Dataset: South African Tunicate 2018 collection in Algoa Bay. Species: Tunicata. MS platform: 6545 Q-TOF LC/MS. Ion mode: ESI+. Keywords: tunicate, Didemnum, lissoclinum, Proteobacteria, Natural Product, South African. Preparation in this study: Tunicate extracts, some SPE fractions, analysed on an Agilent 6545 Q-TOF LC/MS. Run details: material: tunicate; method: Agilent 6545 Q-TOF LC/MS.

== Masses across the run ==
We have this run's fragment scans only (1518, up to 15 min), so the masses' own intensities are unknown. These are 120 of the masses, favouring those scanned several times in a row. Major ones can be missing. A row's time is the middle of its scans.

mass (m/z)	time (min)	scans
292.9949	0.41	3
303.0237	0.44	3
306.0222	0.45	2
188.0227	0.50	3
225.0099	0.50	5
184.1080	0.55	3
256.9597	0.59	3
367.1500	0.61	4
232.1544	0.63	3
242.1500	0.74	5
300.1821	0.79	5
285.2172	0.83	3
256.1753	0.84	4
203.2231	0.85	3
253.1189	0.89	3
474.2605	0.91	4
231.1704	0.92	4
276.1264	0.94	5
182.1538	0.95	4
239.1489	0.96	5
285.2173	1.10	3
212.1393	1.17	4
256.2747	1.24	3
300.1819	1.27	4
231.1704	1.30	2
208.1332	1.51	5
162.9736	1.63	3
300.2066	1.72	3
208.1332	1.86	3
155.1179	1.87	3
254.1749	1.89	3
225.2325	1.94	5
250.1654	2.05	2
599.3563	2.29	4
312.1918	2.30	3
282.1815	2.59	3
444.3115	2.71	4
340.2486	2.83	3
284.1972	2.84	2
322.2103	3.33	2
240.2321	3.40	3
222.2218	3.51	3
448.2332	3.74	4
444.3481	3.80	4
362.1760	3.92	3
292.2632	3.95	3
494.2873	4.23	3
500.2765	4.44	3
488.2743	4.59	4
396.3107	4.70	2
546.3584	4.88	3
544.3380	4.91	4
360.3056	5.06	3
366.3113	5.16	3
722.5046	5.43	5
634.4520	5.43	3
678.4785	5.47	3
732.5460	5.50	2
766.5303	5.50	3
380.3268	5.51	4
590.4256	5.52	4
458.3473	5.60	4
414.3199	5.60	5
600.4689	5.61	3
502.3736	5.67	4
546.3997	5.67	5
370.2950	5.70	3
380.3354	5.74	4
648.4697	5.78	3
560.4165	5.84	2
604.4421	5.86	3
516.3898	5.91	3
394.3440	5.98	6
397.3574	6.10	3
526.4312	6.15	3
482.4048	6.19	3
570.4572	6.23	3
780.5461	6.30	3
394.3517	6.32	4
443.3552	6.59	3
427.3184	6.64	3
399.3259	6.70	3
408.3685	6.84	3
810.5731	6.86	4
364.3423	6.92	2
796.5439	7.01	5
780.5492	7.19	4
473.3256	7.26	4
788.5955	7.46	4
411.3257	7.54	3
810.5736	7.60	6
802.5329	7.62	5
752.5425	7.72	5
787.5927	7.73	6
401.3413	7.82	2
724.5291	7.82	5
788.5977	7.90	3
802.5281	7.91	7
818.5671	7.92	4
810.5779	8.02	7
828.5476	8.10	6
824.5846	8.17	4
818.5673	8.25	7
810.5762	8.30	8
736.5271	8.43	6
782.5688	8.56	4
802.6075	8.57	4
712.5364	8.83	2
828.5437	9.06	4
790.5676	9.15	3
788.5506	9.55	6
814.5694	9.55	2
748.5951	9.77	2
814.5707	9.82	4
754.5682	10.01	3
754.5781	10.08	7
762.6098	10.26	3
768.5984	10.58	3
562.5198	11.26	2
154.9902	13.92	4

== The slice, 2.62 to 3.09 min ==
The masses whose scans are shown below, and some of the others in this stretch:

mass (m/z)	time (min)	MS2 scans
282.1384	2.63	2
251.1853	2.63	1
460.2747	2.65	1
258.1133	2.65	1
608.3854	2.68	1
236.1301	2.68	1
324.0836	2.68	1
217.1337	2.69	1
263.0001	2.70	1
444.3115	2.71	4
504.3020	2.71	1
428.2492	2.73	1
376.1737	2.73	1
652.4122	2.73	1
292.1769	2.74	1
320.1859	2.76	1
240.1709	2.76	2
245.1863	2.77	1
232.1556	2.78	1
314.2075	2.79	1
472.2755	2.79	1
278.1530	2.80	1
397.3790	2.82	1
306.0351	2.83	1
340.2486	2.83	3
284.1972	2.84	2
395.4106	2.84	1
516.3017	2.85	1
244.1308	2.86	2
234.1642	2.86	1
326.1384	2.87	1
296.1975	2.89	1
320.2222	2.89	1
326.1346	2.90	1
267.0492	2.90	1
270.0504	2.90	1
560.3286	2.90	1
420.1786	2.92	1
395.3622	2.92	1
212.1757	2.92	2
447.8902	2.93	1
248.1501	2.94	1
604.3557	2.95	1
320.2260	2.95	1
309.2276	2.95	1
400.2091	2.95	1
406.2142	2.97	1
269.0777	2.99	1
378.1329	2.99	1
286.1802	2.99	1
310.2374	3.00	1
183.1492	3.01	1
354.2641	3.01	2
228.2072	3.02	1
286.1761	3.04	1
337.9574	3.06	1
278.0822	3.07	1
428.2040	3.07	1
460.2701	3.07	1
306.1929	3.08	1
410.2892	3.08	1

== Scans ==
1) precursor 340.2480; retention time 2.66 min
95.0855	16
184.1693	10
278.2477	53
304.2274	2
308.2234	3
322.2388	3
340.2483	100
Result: The ion is C19H34NO4+.
Assigned peaks:
- m/z 340.2483 C19H34NO4+ (precursor)
- m/z 322.2388 C19H32NO3+ loss of H2O
- m/z 278.2477 C18H32NO+ loss of CH2O3
- m/z 184.1693 C11H22NO+ loss of C8H12O3
- m/z 95.0855 C7H11+

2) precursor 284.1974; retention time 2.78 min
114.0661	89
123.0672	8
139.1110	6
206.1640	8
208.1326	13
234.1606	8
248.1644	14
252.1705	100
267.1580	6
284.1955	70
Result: Likely formula C14H25N3O3 ([M+H]+, ion C14H26N3O3+).
Assigned peaks:
- m/z 284.1955 C14H26N3O3+ (precursor)
- m/z 252.1705 C13H22N3O2+ loss of CH4O
- m/z 234.1606 C13H20N3O+
- m/z 208.1326 C12H18NO2+ loss of C2H8N2O
- m/z 206.1640 C12H20N3+ loss of C2H6O3
- m/z 139.1110 C9H15O+ loss of C5H11N3O2
- m/z 114.0661 C4H8N3O+ loss of C10H18O2

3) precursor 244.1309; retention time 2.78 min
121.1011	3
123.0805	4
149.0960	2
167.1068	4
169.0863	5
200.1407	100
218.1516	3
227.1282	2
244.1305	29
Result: Likely formula C13H19NO2 ([M+Na]+, ion C13H19NNaO2+).
Assigned peaks:
- m/z 244.1305 C13H19NNaO2+ (precursor)
- m/z 200.1407 C12H19NNa+ loss of CO2
- m/z 167.1068 C10H15O2+ loss of C3H4NNa
Ranked candidates for C13H19NO2 [M+Na]+:
- 0.19 Ibuproxam, CC(C)Cc1ccc(C(C)C(=O)NO)cc1
- 0.81 something else

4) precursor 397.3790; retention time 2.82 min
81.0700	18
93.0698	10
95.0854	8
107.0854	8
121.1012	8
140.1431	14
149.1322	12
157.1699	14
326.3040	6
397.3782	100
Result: Likely formula C24H48N2O2 ([M+H]+, ion C24H49N2O2+). Class: Prenol lipids.
Assigned peaks:
- m/z 397.3782 C24H49N2O2+ (precursor)
- m/z 326.3040 C20H40NO2+ loss of C4H9N
- m/z 157.1699 C9H21N2+
- m/z 149.1322 C11H17+
- m/z 140.1431 C9H18N+
- m/z 121.1012 C9H13+
- m/z 107.0854 C8H11+
- m/z 95.0854 C7H11+
- m/z 93.0698 C7H9+
- m/z 81.0700 C6H9+

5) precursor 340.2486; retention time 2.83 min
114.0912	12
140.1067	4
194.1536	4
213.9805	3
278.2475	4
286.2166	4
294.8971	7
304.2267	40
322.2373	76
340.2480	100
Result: Likely formula C19H33NO4 ([M+H]+, ion C19H34NO4+).
Assigned peaks:
- m/z 340.2480 C19H34NO4+ (precursor)
- m/z 322.2373 C19H32NO3+ loss of H2O
- m/z 304.2267 C19H30NO2+ loss of 2 H2O
- m/z 286.2166 C19H28NO+ loss of 3 H2O
- m/z 278.2475 C18H32NO+ loss of CH2O3
- m/z 194.1536 C12H20NO+ loss of C7H14O3
- m/z 140.1067 C8H14NO+
- m/z 114.0912 C6H12NO+

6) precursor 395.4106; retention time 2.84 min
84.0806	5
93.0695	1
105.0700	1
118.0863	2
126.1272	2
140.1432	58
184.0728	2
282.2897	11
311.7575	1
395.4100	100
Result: Likely HALS: 61260-55-7, CC1(C)CC(NCCCCCCNC2CC(C)(C)NC(C)(C)C2)CC(C)(C)N1 (C24H50N4, [M+H]+).
Assigned peaks:
- m/z 395.4100 C24H51N4+ (precursor)
- m/z 282.2897 C17H36N3+ loss of C7H15N
- m/z 140.1432 C9H18N+
- m/z 84.0806 C5H10N+ tetrahydropyridinium (piperidine type)
Ranked candidates for C24H50N4 [M+H]+:
- 0.74 HALS: 61260-55-7, CC1(C)CC(NCCCCCCNC2CC(C)(C)NC(C)(C)C2)CC(C)(C)N1
- 0.05 CC1NC(C)(C)CC(NCCCCCCNC2CC(C)(C)NC(C)C2C)C1C
- 0.21 something else

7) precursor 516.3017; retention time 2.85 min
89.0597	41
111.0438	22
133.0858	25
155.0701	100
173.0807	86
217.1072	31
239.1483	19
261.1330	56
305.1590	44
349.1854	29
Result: Likely formula C22H42O12 ([M+NH4]+, ion C22H46NO12+).
Assigned peaks:
- m/z 261.1330 C12H21O6+
- m/z 239.1483 C10H23O6+
- m/z 217.1072 C10H17O5+
- m/z 173.0807 C8H13O4+
- m/z 155.0701 C8H11O3+
- m/z 133.0858 C6H13O3+
- m/z 111.0438 C6H7O2+
- m/z 89.0597 C4H9O2+

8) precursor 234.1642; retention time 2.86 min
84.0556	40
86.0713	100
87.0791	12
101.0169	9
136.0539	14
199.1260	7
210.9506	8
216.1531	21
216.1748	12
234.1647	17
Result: Precursor loses H2O to 216.1531. Low-mass fragments fit 86.0713 C3H8N3+. Candidate ion formulas, none certain: C10H24N3OS+, score 0.21. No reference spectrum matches.

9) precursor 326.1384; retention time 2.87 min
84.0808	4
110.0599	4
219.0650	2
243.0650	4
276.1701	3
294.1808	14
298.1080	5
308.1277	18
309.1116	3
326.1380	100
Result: Likely formula C19H19NO4 ([M+H]+, ion C19H20NO4+).
Assigned peaks:
- m/z 326.1380 C19H20NO4+ (precursor)
- m/z 309.1116 C19H17O4+ loss of NH3
- m/z 308.1277 C19H18NO3+ loss of H2O
- m/z 298.1080 C17H16NO4+ loss of C2H4
- m/z 243.0650 C14H11O4+ loss of C5H9N
- m/z 219.0650 C12H11O4+ loss of C7H9N
- m/z 110.0599 C6H8NO+
- m/z 84.0808 C5H10N+

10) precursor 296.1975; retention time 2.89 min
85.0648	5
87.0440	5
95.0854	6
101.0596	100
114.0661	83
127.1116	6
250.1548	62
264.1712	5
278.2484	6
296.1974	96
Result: Precursor loses C2H6O to 250.1548. Candidate ion formulas, none certain: C15H26N3O3+, score 0.66. If right, neutral C15H25N3O3, [M+H]+. If C15H26N3O3+: assigned product ions: 264.1712 C14H22N3O2+, 250.1548 C13H20N3O2+, 127.1116 C8H15O+, 114.0661 C4H8N3O+, 101.0596 C5H9O2+, 95.0854 C7H11+, 87.0440 C4H7O2+, 85.0648 C5H9O+. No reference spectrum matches.

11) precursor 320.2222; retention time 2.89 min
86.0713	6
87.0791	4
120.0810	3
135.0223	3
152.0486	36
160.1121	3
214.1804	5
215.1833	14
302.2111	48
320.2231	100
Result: The ion is C19H30NO3+.
Assigned peaks:
- m/z 320.2231 C19H30NO3+ (precursor)
- m/z 302.2111 C19H28NO2+ loss of H2O
- m/z 214.1804 C12H24NO2+ loss of C7H6O
- m/z 160.1121 C11H14N+ loss of C8H16O3
- m/z 152.0486 C11H6N+
- m/z 120.0810 C8H10N+
Ranked candidates for C19H29NO3 [M+H]+:
- 0.26 Dihydrotetrabenazine, COc1cc2c(cc1OC)C1CC(O)C(CC(C)C)CN1CC2
- 0.11 CC(C)CC1CN2CCc3cc(CO)c(CO)cc3C2CC1O
- 0.06 CC12CCC(O)C=C1C(=NO)CC1C2CCC2(C)C(O)CCC12
- 0.03 COc1cc2c(cc1CO)C1CC(O)C(CC(C)C)CN1CC2
- 0.54 something else

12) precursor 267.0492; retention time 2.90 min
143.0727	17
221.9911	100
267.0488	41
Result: Likely formula C12H15BrN2 ([M+H]+, ion C12H16BrN2+). Class: Indoles and derivatives.
Assigned peaks:
- m/z 267.0488 C12H16BrN2+ (precursor)
- m/z 221.9911 C10H9BrN+ loss of C2H7N
- m/z 143.0727 C10H9N+•
Ranked candidates for C12H15BrN2 [M+H]+:
- 0.25 5-Bromo-DMT, CN(C)CCc1c[nH]c2ccc(Br)cc12
- 0.07 2-(6-bromo-1H-indol-3-yl)-N,N-dimethylethanamine, CN(C)CCc1c[nH]c2cc(Br)ccc12
- 0.68 something else

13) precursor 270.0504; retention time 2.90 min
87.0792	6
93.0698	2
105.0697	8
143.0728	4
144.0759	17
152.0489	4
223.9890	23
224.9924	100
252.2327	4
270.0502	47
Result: Precursor loses C2H7N to 224.9924. No formula scored well. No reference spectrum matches.

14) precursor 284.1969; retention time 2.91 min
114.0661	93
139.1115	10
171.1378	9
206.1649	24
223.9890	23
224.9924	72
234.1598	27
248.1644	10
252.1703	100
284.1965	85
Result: Likely formula C14H25N3O3 ([M+H]+, ion C14H26N3O3+).
Assigned peaks:
- m/z 284.1965 C14H26N3O3+ (precursor)
- m/z 252.1703 C13H22N3O2+ loss of CH4O
- m/z 234.1598 C13H20N3O+
- m/z 206.1649 C12H20N3+ loss of C2H6O3
- m/z 171.1378 C10H19O2+ loss of C4H7N3O
- m/z 139.1115 C9H15O+ loss of C5H11N3O2
- m/z 114.0661 C4H8N3O+ loss of C10H18O2

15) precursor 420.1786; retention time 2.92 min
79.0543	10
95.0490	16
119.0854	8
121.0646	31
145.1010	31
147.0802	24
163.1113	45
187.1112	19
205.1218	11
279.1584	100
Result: Precursor loses C2H8NO4P to 279.1584. Low-mass fragments fit 145.1010 C11H13+, 119.0854 C9H11+, 95.0490 C6H7O+, 79.0543 C6H7+. Candidate ion formulas, none certain: C18H31NO8P+, score 0.18; C19H31ClNO7+, score 0.10. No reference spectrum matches.

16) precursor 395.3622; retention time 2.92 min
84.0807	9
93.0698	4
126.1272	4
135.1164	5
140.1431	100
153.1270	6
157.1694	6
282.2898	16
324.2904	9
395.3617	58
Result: The ion is C24H47N2O2+.
Assigned peaks:
- m/z 395.3617 C24H47N2O2+ (precursor)
- m/z 324.2904 C20H38NO2+ loss of C4H9N
- m/z 157.1694 C9H21N2+
- m/z 153.1270 C10H17O+
- m/z 140.1431 C9H18N+
- m/z 135.1164 C10H15+
- m/z 84.0807 C5H10N+

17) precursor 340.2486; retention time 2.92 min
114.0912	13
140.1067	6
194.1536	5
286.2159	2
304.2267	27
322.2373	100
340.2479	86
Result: Likely formula C19H33NO4 ([M+H]+, ion C19H34NO4+).
Assigned peaks:
- m/z 340.2479 C19H34NO4+ (precursor)
- m/z 322.2373 C19H32NO3+ loss of H2O
- m/z 304.2267 C19H30NO2+ loss of 2 H2O
- m/z 194.1536 C12H20NO+ loss of C7H14O3
- m/z 140.1067 C8H14NO+
- m/z 114.0912 C6H12NO+

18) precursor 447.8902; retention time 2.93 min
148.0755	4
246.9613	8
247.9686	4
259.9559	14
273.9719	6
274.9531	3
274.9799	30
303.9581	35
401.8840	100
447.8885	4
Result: Reads as inorganic or metal-containing ion.

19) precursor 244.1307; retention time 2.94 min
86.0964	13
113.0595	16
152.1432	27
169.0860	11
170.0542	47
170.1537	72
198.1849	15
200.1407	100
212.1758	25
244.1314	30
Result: Likely formula C13H19NO2 ([M+Na]+, ion C13H19NNaO2+).

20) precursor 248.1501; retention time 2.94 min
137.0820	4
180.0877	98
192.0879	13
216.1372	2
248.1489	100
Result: Precursor loses C4H8 to 192.0879, C5H8 to 180.0877. Candidate ion formulas, none certain: C12H26NS2+, score 0.36. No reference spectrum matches.

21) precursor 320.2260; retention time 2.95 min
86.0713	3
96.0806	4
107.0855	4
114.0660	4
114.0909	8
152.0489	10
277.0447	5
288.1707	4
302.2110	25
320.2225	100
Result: Low-mass fragments fit 114.0660 C4H8N3O+, 107.0855 C8H11+, 96.0806 C6H10N+. No formula scored well. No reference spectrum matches.

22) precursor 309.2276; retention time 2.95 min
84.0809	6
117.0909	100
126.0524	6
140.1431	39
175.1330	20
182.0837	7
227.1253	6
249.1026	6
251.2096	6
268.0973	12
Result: Likely formula C15H32O6 ([M+H]+, ion C15H33O6+). Class: Organooxygen compounds.
Assigned peaks:
- m/z 175.1330 C9H19O3+ loss of C6H14O3
- m/z 117.0909 C6H13O2+ loss of C9H20O4
Ranked candidates for C15H32O6 [M+H]+:
- 0.18 PPG (5), CC(O)COC(C)COC(C)COC(C)COC(C)CO
- 0.09 OCCCOCCCOCCCOCCCOCCCO
- 0.05 CC(O)COCC(C)OC(C)COCC(C)OC(C)CO
- 0.68 something else

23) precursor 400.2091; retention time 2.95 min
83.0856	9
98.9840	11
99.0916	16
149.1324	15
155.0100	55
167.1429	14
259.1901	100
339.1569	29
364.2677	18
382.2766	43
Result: The ion is C16H35NO8P+. Class: Glycerophospholipids.
Assigned peaks:
- m/z 339.1569 C14H28O7P+ loss of C2H7NO
- m/z 259.1901 C14H27O4+ loss of C2H8NO4P
- m/z 167.1429 C11H19O+
- m/z 155.0100 C3H8O5P+
- m/z 149.1324 C11H17+
- m/z 98.9840 H4O4P+
- m/z 83.0856 C6H11+

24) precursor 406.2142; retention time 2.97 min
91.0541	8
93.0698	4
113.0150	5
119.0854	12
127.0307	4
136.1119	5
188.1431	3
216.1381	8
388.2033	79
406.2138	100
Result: Likely formula C23H32ClNO3 ([M+H]+, ion C23H33ClNO3+).
Assigned peaks:
- m/z 406.2138 C23H33ClNO3+ (precursor)
- m/z 388.2033 C23H31ClNO2+ loss of H2O
- m/z 216.1381 C14H18NO+ loss of C9H15ClO2
- m/z 188.1431 C13H18N+
- m/z 136.1119 C9H14N+
- m/z 127.0307 C7H8Cl+
- m/z 119.0854 C9H11+
- m/z 113.0150 C6H6Cl+
- m/z 93.0698 C7H9+
- m/z 91.0541 C7H7+
Ranked candidates for C23H32ClNO3 [M+H]+:
- 0.19 halichlorine, CC1C=CC(O)C=C(Cl)CCOC(=O)C2=CCC3CCCC4(CCCC14)N3C2
- 0.81 something else

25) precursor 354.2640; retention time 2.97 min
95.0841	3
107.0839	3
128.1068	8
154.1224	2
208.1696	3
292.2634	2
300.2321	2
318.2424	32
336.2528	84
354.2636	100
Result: Likely formula C20H35NO4 ([M+H]+, ion C20H36NO4+).
Assigned peaks:
- m/z 354.2636 C20H36NO4+ (precursor)
- m/z 336.2528 C20H34NO3+ loss of H2O
- m/z 318.2424 C20H32NO2+ loss of 2 H2O
- m/z 128.1068 C7H14NO+

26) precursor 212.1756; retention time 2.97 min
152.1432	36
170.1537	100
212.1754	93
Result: Likely formula C11H21N3O ([M+H]+, ion C11H22N3O+).
Assigned peaks:
- m/z 212.1754 C11H22N3O+ (precursor)
- m/z 170.1537 C10H20NO+ loss of CH2N2
- m/z 152.1432 C10H18N+ loss of CH4N2O

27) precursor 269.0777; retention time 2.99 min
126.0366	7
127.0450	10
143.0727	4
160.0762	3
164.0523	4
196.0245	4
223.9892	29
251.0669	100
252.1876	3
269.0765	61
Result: Precursor loses H2O to 251.0669. Candidate ion formulas, none certain: C12H17N2OS2+, score 0.74; C11H13N2O6+, score 0.14. If right, neutral C12H16N2OS2, [M+H]+. If C12H17N2OS2+: peaks explained: 251.0669 C12H15N2S2+, 126.0366 C6H8NS+. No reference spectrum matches.

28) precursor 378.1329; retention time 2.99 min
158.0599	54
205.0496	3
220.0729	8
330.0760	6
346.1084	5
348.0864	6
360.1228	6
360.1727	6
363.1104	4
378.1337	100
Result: Likely formula C22H19NO5 ([M+H]+, ion C22H20NO5+).
Assigned peaks:
- m/z 378.1337 C22H20NO5+ (precursor)
- m/z 360.1228 C22H18NO4+ loss of H2O
- m/z 348.0864 C20H14NO5+ loss of C2H6
- m/z 346.1084 C21H16NO4+ loss of CH4O
- m/z 330.0760 C20H12NO4+
- m/z 220.0729 C12H12O4+•
- m/z 205.0496 C11H9O4+ loss of C11H11NO
- m/z 158.0599 C10H8NO+

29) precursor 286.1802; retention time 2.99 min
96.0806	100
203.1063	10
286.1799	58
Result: Likely formula C18H23NO2 ([M+H]+, ion C18H24NO2+).
Assigned peaks:
- m/z 286.1799 C18H24NO2+ (precursor)
- m/z 203.1063 C13H15O2+ loss of C5H9N
- m/z 96.0806 C6H10N+ loss of C12H14O2

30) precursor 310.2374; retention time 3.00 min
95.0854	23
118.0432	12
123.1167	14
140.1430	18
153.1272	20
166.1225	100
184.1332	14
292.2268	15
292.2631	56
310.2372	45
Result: The ion is C18H32NO3+.
Assigned peaks:
- m/z 310.2372 C18H32NO3+ (precursor)
- m/z 292.2268 C18H30NO2+ loss of H2O
- m/z 184.1332 C10H18NO2+ loss of C8H14O
- m/z 166.1225 C10H16NO+ loss of C8H16O2
- m/z 153.1272 C10H17O+ loss of C8H15NO2
- m/z 140.1430 C9H18N+ loss of C9H14O3
- m/z 123.1167 C9H15+ loss of C9H17NO3
- m/z 95.0854 C7H11+

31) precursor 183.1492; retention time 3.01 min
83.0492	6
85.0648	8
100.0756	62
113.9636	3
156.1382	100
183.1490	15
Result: The ion is C10H19N2O+.
Assigned peaks:
- m/z 183.1490 C10H19N2O+ (precursor)
- m/z 156.1382 C9H18NO+ loss of HCN
- m/z 100.0756 C5H10NO+ loss of C5H9N
- m/z 85.0648 C5H9O+ loss of C5H10N2
- m/z 83.0492 C5H7O+ loss of C5H12N2

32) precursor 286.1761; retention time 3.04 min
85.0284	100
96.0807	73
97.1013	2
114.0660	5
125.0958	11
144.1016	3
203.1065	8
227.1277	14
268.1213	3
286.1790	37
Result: Tentative composition C13H24N3O4+. This spectrum alone may not be enough to confirm it.
Assigned peaks:
- m/z 286.1790 C13H24N3O4+ (precursor)
- m/z 227.1277 C12H19O4+ loss of CH5N3
- m/z 125.0958 C8H13O+ loss of C5H11N3O3
- m/z 114.0660 C4H8N3O+ loss of C9H16O3
- m/z 96.0807 C6H10N+ loss of C7H14N2O4
- m/z 85.0284 C4H5O2+

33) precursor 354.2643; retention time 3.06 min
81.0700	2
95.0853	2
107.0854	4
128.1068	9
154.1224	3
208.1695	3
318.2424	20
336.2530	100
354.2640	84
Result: Likely formula C20H35NO4 ([M+H]+, ion C20H36NO4+).
Assigned peaks:
- m/z 354.2640 C20H36NO4+ (precursor)
- m/z 336.2530 C20H34NO3+ loss of H2O
- m/z 318.2424 C20H32NO2+ loss of 2 H2O
- m/z 128.1068 C7H14NO+

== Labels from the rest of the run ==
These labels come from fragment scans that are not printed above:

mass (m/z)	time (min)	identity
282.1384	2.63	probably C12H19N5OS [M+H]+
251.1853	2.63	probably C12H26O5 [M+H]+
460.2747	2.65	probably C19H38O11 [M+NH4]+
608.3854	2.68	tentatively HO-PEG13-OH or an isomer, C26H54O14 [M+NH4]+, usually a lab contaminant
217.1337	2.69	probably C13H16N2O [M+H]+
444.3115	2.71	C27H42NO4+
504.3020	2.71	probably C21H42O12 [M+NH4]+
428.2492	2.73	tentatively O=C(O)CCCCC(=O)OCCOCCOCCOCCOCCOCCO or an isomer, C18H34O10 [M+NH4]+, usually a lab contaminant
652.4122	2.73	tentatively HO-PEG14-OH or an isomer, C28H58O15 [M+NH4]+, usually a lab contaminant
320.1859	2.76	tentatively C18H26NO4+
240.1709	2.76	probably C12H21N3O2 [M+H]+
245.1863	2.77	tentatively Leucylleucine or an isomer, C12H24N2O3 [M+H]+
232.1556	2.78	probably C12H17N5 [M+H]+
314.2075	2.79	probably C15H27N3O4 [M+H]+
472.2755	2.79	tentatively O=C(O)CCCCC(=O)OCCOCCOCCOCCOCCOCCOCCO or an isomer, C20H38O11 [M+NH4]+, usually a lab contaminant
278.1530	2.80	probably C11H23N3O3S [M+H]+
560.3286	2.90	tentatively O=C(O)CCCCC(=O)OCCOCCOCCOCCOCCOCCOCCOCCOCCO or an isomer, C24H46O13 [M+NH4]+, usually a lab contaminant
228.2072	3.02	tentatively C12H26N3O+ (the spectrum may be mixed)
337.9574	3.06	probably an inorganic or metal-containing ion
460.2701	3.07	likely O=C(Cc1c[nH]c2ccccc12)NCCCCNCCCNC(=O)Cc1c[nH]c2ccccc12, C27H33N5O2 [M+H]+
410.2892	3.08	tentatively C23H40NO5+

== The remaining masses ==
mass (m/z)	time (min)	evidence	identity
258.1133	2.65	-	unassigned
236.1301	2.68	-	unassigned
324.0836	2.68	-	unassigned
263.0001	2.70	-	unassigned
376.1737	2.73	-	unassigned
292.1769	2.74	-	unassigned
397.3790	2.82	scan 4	probably C24H48N2O2 [M+H]+
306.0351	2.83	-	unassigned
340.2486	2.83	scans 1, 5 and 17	probably C19H33NO4 [M+H]+
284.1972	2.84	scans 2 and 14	probably C14H25N3O3 [M+H]+
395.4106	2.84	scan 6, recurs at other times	likely HALS: 61260-55-7, C24H50N4 [M+H]+, usually a lab contaminant (perhaps background, or a peak's tail)
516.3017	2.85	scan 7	probably C22H42O12 [M+NH4]+, in a PEG-type series, so probably a contaminant
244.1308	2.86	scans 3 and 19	probably C13H19NO2 [M+Na]+
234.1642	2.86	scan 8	unassigned
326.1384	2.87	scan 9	probably C19H19NO4 [M+H]+
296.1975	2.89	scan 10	unassigned
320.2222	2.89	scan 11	C19H30NO3+
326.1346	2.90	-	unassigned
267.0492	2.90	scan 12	probably C12H15BrN2 [M+H]+
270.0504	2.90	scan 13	unassigned
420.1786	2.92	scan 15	unassigned
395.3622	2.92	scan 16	C24H47N2O2+
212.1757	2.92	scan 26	probably C11H21N3O [M+H]+
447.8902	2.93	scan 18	probably an inorganic or metal-containing ion
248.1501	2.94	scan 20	unassigned
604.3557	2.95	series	probably a PEG-type polymer or detergent, one of a series 44.026 Da apart in neutral mass
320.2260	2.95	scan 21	unassigned
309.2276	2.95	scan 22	probably C15H32O6 [M+H]+
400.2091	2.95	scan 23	C16H35NO8P+
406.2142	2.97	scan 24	probably C23H32ClNO3 [M+H]+
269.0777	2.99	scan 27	unassigned
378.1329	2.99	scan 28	probably C22H19NO5 [M+H]+
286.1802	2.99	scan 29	probably C18H23NO2 [M+H]+
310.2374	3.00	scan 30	C18H32NO3+
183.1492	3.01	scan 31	C10H19N2O+
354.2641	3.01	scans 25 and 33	probably C20H35NO4 [M+H]+
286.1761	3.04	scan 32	tentatively C13H24N3O4+
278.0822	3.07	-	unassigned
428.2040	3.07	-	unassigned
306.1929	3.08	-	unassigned